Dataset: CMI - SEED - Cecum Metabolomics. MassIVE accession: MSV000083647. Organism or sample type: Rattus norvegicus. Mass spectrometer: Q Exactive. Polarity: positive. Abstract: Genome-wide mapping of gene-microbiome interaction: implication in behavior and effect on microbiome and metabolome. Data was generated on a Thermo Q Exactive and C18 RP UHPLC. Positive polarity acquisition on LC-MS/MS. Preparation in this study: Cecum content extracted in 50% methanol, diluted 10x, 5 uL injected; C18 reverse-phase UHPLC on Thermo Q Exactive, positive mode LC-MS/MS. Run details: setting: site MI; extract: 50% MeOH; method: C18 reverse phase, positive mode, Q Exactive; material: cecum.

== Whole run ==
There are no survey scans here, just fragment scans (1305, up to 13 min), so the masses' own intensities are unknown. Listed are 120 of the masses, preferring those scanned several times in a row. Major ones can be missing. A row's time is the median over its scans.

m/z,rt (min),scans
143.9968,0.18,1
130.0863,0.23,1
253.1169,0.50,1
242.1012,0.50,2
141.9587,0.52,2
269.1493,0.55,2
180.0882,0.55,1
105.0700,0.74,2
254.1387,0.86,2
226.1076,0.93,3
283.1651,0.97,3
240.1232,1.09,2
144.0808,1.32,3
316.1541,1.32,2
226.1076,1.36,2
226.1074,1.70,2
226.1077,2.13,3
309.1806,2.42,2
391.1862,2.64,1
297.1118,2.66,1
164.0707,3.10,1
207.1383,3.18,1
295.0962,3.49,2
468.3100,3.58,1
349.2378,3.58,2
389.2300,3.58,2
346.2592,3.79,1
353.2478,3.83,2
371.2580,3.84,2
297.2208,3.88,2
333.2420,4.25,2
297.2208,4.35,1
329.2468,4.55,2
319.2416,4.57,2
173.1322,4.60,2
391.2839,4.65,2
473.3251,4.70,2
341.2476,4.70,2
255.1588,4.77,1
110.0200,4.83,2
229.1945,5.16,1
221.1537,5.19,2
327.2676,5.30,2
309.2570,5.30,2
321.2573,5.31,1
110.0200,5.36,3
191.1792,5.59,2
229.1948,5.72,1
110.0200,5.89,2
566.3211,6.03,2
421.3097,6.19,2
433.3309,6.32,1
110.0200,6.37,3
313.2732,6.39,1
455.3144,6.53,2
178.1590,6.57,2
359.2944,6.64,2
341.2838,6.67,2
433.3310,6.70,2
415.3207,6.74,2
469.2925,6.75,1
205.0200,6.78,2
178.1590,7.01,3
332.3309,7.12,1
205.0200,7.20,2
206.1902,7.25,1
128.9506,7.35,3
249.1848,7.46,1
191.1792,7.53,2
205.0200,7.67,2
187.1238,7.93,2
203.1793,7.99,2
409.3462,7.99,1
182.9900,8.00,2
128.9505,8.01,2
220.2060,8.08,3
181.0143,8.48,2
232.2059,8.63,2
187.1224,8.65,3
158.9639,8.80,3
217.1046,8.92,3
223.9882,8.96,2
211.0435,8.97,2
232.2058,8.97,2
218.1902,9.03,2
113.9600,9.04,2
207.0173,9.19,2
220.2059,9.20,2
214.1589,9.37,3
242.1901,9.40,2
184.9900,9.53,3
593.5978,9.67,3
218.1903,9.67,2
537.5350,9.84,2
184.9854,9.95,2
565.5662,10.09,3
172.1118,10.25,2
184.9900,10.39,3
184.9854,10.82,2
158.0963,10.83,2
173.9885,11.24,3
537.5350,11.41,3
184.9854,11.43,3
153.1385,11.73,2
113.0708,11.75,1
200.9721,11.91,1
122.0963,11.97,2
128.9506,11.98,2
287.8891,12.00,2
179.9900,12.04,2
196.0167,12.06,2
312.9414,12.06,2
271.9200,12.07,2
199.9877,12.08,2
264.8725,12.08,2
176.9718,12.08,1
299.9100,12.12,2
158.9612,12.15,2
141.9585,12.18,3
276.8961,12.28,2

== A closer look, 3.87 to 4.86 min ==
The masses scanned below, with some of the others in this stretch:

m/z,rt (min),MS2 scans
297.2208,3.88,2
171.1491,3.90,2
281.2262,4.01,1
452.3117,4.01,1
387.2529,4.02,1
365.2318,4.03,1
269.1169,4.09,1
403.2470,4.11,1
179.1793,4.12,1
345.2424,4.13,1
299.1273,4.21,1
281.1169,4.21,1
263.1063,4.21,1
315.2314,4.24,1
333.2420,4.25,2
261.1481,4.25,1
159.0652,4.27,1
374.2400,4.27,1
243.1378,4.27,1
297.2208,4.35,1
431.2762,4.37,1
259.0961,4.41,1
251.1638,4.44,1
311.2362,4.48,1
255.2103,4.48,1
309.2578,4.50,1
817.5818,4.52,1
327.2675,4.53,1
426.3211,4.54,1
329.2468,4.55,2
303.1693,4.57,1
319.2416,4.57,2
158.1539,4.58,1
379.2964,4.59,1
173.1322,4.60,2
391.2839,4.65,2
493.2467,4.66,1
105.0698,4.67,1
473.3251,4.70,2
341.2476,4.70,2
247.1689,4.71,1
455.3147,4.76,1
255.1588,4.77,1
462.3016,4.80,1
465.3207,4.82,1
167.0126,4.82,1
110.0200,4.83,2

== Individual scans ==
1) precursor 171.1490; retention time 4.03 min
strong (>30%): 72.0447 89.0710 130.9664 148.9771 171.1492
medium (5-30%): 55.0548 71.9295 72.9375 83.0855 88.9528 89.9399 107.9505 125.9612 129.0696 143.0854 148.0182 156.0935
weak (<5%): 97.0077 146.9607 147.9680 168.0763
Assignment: Best ion formula, uncertain: C9H19N2O+.

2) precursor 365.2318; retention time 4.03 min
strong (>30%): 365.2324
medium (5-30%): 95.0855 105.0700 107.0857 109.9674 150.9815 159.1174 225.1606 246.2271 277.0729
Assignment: Best ion formula, uncertain: C21H33O5+. (p = 0.86).
Structure candidates, most likely first: Stemphyloxin I, CCC(CO)C1C(C)(O)C(=O)C2CC(C)(O)CC(C)C2C1(C)C(=O)C=CO as [M+H-H2O]+, p=9% | COC(=O)C1CCC2=C3CCC4(O)CC(O)CCC4(CO)C3CCC21C as [M+H]+, p=5% | something else, p=86%
Peaks: m/z 95.0855 C7H11+ | m/z 105.0700 C8H9+ | m/z 107.0857 C8H11+ | m/z 159.1174 C12H15+ | m/z 365.2324 precursor

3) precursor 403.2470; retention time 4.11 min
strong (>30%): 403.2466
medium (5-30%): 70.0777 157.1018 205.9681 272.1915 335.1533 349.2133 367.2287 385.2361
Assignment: Ion formula C24H35O5+; adduct and structure open.

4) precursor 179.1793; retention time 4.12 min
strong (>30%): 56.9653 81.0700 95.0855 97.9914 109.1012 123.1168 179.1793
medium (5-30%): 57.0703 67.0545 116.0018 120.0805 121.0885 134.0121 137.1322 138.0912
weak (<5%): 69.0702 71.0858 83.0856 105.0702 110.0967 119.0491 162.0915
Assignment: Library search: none. No formula scored well. Precursor loses C3H6 to 137.1322, C4H8 to 123.1168. Fragments with one fitting formula: 137.1322 C10H17+, 123.1168 C9H15+, 109.1012 C8H13+, 95.0855 C7H11+, 81.0700 C6H9+, 67.0545 C5H7+, 57.0703 C4H9+.

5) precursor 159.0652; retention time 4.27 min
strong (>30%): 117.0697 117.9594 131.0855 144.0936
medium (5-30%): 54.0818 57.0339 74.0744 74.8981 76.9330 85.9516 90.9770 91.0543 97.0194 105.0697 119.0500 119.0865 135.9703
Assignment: Best ion formula, uncertain: C7H11O4+. A better scan would help confirm this.

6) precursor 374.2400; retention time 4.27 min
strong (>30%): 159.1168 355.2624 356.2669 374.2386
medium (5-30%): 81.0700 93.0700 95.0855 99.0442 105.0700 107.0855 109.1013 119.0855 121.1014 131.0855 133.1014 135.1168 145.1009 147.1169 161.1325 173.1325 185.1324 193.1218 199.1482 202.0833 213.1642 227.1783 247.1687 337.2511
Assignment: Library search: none. No formula scored well. Fragments with one fitting formula: 173.1325 C13H17+, 161.1325 C12H17+, 159.1168 C12H15+, 147.1169 C11H15+, 145.1009 C11H13+, 135.1168 C10H15+, 133.1014 C10H13+, 131.0855 C10H11+, 121.1014 C9H13+, 119.0855 C9H11+, 109.1013 C8H13+, 107.0855 C8H11+, 105.0700 C8H9+, 99.0442 C5H7O2+, 95.0855 C7H11+, 93.0700 C7H9+, 81.0700 C6H9+.

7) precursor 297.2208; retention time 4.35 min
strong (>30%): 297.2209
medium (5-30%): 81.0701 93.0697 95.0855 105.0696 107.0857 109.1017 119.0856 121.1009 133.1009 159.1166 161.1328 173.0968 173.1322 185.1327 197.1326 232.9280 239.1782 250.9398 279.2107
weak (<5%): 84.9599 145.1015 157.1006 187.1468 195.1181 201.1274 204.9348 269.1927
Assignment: Ion formula C21H29O+; adduct and structure open. (p = 0.92). Class: Steroids and steroid derivatives. A better scan would help confirm this.
Structure candidates, most likely first: 16-Dehydropregnenolone, CC(=O)C1=CCC2C3CC=C4CC(O)CCC4(C)C3CCC12C as [M+H-H2O]+, p=11% | CC(=O)C1=CCC2C3=CC=C4CCCCC4(C)C3CCC12C as [M+H]+, p=8% | CC(O)C1CCC2C3C(=O)C=C4CC(O)CCC4(C)C3CCC12C as [M+H-2H2O]+, p=3% | something else, p=78%
Peaks: m/z 81.0701 C6H9+ | m/z 93.0697 C7H9+ | m/z 95.0855 C7H11+ | m/z 105.0696 C8H9+ | m/z 107.0857 C8H11+ | m/z 109.1017 C8H13+ | m/z 119.0856 C9H11+ | m/z 121.1009 C9H13+ | m/z 133.1009 C10H13+ | m/z 145.1015 C11H13+ | m/z 157.1006 C12H13+ | m/z 159.1166 C12H15+ | m/z 161.1328 C12H17+ | m/z 173.0968 C12H13O+ | m/z 173.1322 C13H17+ | m/z 185.1327 C14H17+ | m/z 197.1326 C15H17+ | m/z 201.1274 C14H17O+ (C7H12 lost) | m/z 279.2107 C21H27+ (H2O lost) | m/z 297.2209 precursor

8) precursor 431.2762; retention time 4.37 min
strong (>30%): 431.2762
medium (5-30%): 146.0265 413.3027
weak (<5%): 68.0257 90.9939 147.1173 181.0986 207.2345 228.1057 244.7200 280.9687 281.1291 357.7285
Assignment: Best ion formula, uncertain: C24H40NaO5+. A better scan would help confirm this.

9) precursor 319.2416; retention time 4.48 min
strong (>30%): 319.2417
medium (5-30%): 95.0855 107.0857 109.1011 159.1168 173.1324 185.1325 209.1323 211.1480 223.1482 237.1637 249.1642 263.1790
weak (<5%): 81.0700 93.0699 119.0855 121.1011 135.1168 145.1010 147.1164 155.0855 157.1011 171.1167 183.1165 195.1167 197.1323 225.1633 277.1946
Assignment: Best ion formula, uncertain: C24H31+. (p = 0.77).
Peaks: m/z 81.0700 C6H9+ | m/z 93.0699 C7H9+ | m/z 95.0855 C7H11+ | m/z 107.0857 C8H11+ | m/z 109.1011 C8H13+ | m/z 119.0855 C9H11+ | m/z 121.1011 C9H13+ | m/z 135.1168 C10H15+ | m/z 145.1010 C11H13+ | m/z 147.1164 C11H15+ | m/z 155.0855 C12H11+ | m/z 157.1011 C12H13+ | m/z 159.1168 C12H15+ | m/z 171.1167 C13H15+ | m/z 173.1324 C13H17+ | m/z 183.1165 C14H15+ | m/z 185.1325 C14H17+ | m/z 195.1167 C15H15+ | m/z 197.1323 C15H17+ | m/z 209.1323 C16H17+ | m/z 211.1480 C16H19+ | m/z 223.1482 C17H19+ (C7H12 lost) | m/z 225.1633 C17H21+ (C7H10 lost) | m/z 237.1637 C18H21+ (C6H10 lost) | m/z 249.1642 C19H21+ (C5H10 lost) | m/z 263.1790 C20H23+ (C4H8 lost) | m/z 277.1946 C21H25+ (C3H6 lost) | m/z 319.2417 precursor

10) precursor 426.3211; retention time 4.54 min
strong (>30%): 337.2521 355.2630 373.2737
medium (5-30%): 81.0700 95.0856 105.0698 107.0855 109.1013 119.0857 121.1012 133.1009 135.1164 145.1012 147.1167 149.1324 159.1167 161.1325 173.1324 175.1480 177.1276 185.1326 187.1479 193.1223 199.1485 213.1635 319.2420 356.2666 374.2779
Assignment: [M+NH4]+ of C24H40O5, probably Muricholic acid, CC(CCC(=O)O)C1CCC2C3C(O)C(O)C4CC(O)CCC4(C)C3CCC12C. (p = 0.73). Class: Steroids and steroid derivatives.
Structure candidates for C24H40O5 [M+NH4]+, most likely first: Muricholic acid, CC(CCC(=O)O)C1CCC2C3C(O)C(O)C4CC(O)CCC4(C)C3CCC12C, p=73% | CC(CCC(=O)O)C1CCC2C3C(O)CC4CC(O)CCC4(C)C3C(O)CC12C, p=5% | something else, p=22%
Peaks: m/z 81.0700 C6H9+ | m/z 95.0856 C7H11+ | m/z 105.0698 C8H9+ | m/z 107.0855 C8H11+ | m/z 109.1013 C8H13+ | m/z 119.0857 C9H11+ | m/z 121.1012 C9H13+ | m/z 133.1009 C10H13+ | m/z 135.1164 C10H15+ | m/z 145.1012 C11H13+ | m/z 147.1167 C11H15+ | m/z 149.1324 C11H17+ | m/z 159.1167 C12H15+ | m/z 161.1325 C12H17+ | m/z 173.1324 C13H17+ | m/z 175.1480 C13H19+ | m/z 177.1276 C12H17O+ | m/z 185.1326 C14H17+ | m/z 187.1479 C14H19+ | m/z 193.1223 C12H17O2+ | m/z 199.1485 C15H19+ | m/z 213.1635 C16H21+ | m/z 337.2521 C24H33O+ | m/z 355.2630 C24H35O2+ | m/z 373.2737 C24H37O3+ (2 H2O + NH3 lost)

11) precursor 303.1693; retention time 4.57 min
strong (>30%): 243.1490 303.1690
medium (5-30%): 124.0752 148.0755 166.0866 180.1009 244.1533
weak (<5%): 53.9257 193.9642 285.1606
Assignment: [M+H]+ of C17H22N2O3; a weak lead is CCC1=C(C)C(=O)NC1=Cc1[nH]c(C)c(CCC(=O)O)c1C or something close to it. (p = 0.52). Class: Tetrapyrroles and derivatives.
Structure candidates for C17H22N2O3 [M+H]+, most likely first: CCC1=C(C)C(=O)NC1=Cc1[nH]c(C)c(CCC(=O)O)c1C, p=29% | CCC1=C(CC)C(=Cc2[nH]cc(CCC(=O)O)c2C)NC1=O, p=5% | CCC1=C(C)C(=O)NC1=Cc1cc(C)c(CCCC(=O)O)[nH]1, p=4% | something else, p=62%
Peaks: m/z 124.0752 C7H10NO+ | m/z 148.0755 C9H10NO+ | m/z 166.0866 C9H12NO2+ | m/z 180.1009 C10H14NO2+ | m/z 243.1490 C15H19N2O+ (C2H4O2 lost) | m/z 285.1606 C17H21N2O2+ (H2O lost) | m/z 303.1690 precursor

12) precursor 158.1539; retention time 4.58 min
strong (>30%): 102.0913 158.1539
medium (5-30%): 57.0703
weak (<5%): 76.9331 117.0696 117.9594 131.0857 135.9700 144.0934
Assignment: C9H20NO+; most likely C9H19NO as [M+H]+. No structure assigned. A better scan would help confirm this. (p = 0.93).
Peaks: m/z 57.0703 C4H9+ | m/z 102.0913 C5H12NO+ (C4H8 lost) | m/z 158.1539 precursor

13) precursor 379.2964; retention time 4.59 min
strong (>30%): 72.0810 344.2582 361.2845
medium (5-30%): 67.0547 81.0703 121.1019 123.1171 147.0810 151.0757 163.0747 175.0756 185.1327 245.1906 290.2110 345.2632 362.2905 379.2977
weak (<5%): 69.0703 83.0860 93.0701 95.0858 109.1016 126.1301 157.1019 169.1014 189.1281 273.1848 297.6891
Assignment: C22H39N2O3+; most likely C22H38N2O3 as [M+H]+. No structure assigned. (p = 0.89).
Peaks: m/z 67.0547 C5H7+ | m/z 69.0703 C5H9+ | m/z 72.0810 C4H10N+ | m/z 81.0703 C6H9+ | m/z 83.0860 C6H11+ | m/z 95.0858 C7H11+ | m/z 109.1016 C8H13+ | m/z 121.1019 C9H13+ | m/z 123.1171 C9H15+ | m/z 147.0810 C10H11O+ | m/z 151.0757 C9H11O2+ | m/z 157.1019 C12H13+ | m/z 163.0747 C10H11O2+ | m/z 175.0756 C11H11O2+ | m/z 185.1327 C14H17+ | m/z 189.1281 C13H17O+ | m/z 245.1906 C17H25O+ | m/z 290.2110 C18H28NO2+ (C4H11NO lost) | m/z 344.2582 C22H34NO2+ (H2O + NH3 lost) | m/z 361.2845 C22H37N2O2+ (H2O lost) | m/z 379.2977 precursor

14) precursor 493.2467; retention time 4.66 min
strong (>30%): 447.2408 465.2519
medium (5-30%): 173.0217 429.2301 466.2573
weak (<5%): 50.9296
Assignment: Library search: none. No formula scored well. Precursor loses CO to 465.2519, CH2O2 to 447.2408, CH2O2 + H2O to 429.2301.

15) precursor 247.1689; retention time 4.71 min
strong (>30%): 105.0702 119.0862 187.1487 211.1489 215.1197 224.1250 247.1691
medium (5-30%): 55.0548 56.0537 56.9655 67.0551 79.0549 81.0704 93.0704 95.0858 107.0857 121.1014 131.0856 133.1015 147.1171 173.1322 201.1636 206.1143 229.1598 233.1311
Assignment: Ion formula C16H23O2+; adduct and structure open.

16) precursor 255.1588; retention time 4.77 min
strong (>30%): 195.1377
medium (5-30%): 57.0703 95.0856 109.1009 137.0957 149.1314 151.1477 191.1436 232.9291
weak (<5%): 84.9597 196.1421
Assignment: C14H23O4+; most likely C14H22O4 as [M+H]+. No structure assigned. (p = 0.89).
Peaks: m/z 57.0703 C4H9+ | m/z 95.0856 C7H11+ | m/z 109.1009 C8H13+ | m/z 137.0957 C9H13O+ | m/z 151.1477 C11H19+ | m/z 191.1436 C13H19O+ (CH2O2 + H2O lost) | m/z 195.1377 C12H19O2+ (C2H4O2 lost)

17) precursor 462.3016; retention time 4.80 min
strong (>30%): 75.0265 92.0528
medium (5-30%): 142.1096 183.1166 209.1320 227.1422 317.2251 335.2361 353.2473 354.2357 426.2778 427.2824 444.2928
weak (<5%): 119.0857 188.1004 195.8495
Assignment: Tentatively CSCCNC(=O)CCC(C)C1CCC2C3C(=O)CC4CC(O)CCC4(C)C3CC(O)C12C (C27H45NO4S, [M+H-H2O]+). (p = 0.57).
Structure candidates for C27H45NO4S [M+H-H2O]+, most likely first: CSCCNC(=O)CCC(C)C1CCC2C3C(=O)CC4CC(O)CCC4(C)C3CC(O)C12C, p=57% | something else, p=43%
Peaks: m/z 75.0265 C3H7S+ | m/z 92.0528 C3H10NS+ | m/z 119.0857 C9H11+ | m/z 183.1166 C14H15+ | m/z 209.1320 C16H17+ | m/z 227.1422 C16H19O+ | m/z 317.2251 C24H29+ | m/z 335.2361 C24H31O+ | m/z 353.2473 C24H33O2+ | m/z 444.2928 C27H42NO2S+ (H2O lost)

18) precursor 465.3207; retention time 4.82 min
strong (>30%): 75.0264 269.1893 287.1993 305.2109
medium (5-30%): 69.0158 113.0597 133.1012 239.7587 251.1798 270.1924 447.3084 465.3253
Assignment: C27H45O6+; most likely C27H44O6 as [M+H]+. No structure assigned. Much of the strong signal is not assigned to this ion.

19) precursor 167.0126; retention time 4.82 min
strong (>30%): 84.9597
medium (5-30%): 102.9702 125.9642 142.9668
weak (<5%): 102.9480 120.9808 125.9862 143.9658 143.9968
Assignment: Reads as inorganic or metal-containing ion. (p = 0.80)

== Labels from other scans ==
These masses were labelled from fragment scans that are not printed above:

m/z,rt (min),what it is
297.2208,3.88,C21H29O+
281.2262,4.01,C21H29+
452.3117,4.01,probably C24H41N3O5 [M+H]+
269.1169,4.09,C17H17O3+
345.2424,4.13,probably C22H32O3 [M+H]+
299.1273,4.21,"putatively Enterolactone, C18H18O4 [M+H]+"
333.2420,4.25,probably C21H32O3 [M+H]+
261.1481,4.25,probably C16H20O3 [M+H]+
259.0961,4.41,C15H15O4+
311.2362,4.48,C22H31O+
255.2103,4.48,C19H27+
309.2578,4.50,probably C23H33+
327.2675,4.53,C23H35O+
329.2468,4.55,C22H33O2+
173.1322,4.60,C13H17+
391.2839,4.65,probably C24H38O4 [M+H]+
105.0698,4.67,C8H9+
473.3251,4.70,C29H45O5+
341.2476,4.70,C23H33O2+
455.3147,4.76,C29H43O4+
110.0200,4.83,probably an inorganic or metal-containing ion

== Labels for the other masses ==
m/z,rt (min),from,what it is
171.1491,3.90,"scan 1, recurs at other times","tentatively C9H19N2O+ (perhaps background, or a peak's tail)"
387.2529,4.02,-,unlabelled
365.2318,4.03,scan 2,tentatively C21H33O5+
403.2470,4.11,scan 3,probably C24H35O5+
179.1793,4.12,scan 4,unlabelled
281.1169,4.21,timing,probably [M+H-H2O]+ of the molecule that gives 299.1273 (putatively Enterolactone)
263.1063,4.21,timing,probably [M+H-2H2O]+ of the molecule that gives 299.1273 (putatively Enterolactone)
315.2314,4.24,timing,probably [M+H-H2O]+ of the molecule that gives 333.2420 (C21H32O3)
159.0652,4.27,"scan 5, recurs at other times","tentatively C7H11O4+ (perhaps background, or a peak's tail)"
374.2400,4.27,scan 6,unlabelled
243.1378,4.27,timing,probably [M+H-H2O]+ of the molecule that gives 261.1481 (C16H20O3)
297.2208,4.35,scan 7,probably C21H29O+
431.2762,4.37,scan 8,tentatively C24H40NaO5+
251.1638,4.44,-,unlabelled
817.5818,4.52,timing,probably [2M+H]+ of the molecule that gives 426.3211 (likely Muricholic acid)
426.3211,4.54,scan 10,"likely Muricholic acid, C24H40O5 [M+NH4]+"
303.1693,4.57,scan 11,"tentatively CCC1=C(C)C(=O)NC1=Cc1[nH]c(C)c(CCC(=O)O)c1C or an isomer, C17H22N2O3 [M+H]+"
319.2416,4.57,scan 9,tentatively C24H31+
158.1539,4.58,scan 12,probably C9H19NO [M+H]+
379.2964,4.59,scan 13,probably C22H38N2O3 [M+H]+
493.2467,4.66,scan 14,unlabelled
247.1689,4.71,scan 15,probably C16H23O2+
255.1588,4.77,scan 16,probably C14H22O4 [M+H]+
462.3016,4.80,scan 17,"tentatively CSCCNC(=O)CCC(C)C1CCC2C3C(=O)CC4CC(O)CCC4(C)C3CC(O)C12C, C27H45NO4S [M+H-H2O]+"
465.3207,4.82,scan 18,probably C27H44O6 [M+H]+ (the spectrum may be mixed)
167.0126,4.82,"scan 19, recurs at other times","probably an inorganic or metal-containing ion (perhaps background, or a peak's tail)"

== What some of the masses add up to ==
- At 4.21 min, 3 masses probably come from one molecule, putatively Enterolactone (C18H18O4): 299.1273 [M+H]+, 281.1169 [M+H-H2O]+ and 263.1063 [M+H-2H2O]+.
- At 4.25 min, 2 masses probably come from one molecule, C21H32O3: 333.2420 [M+H]+ and 315.2314 [M+H-H2O]+.
- At 4.25 min, 2 masses probably come from one molecule, C16H20O3: 261.1481 [M+H]+ and 243.1378 [M+H-H2O]+.
- At 4.54 min, 2 masses probably come from one molecule, likely Muricholic acid (C24H40O5): 426.3211 [M+NH4]+ and 817.5818 [2M+H]+.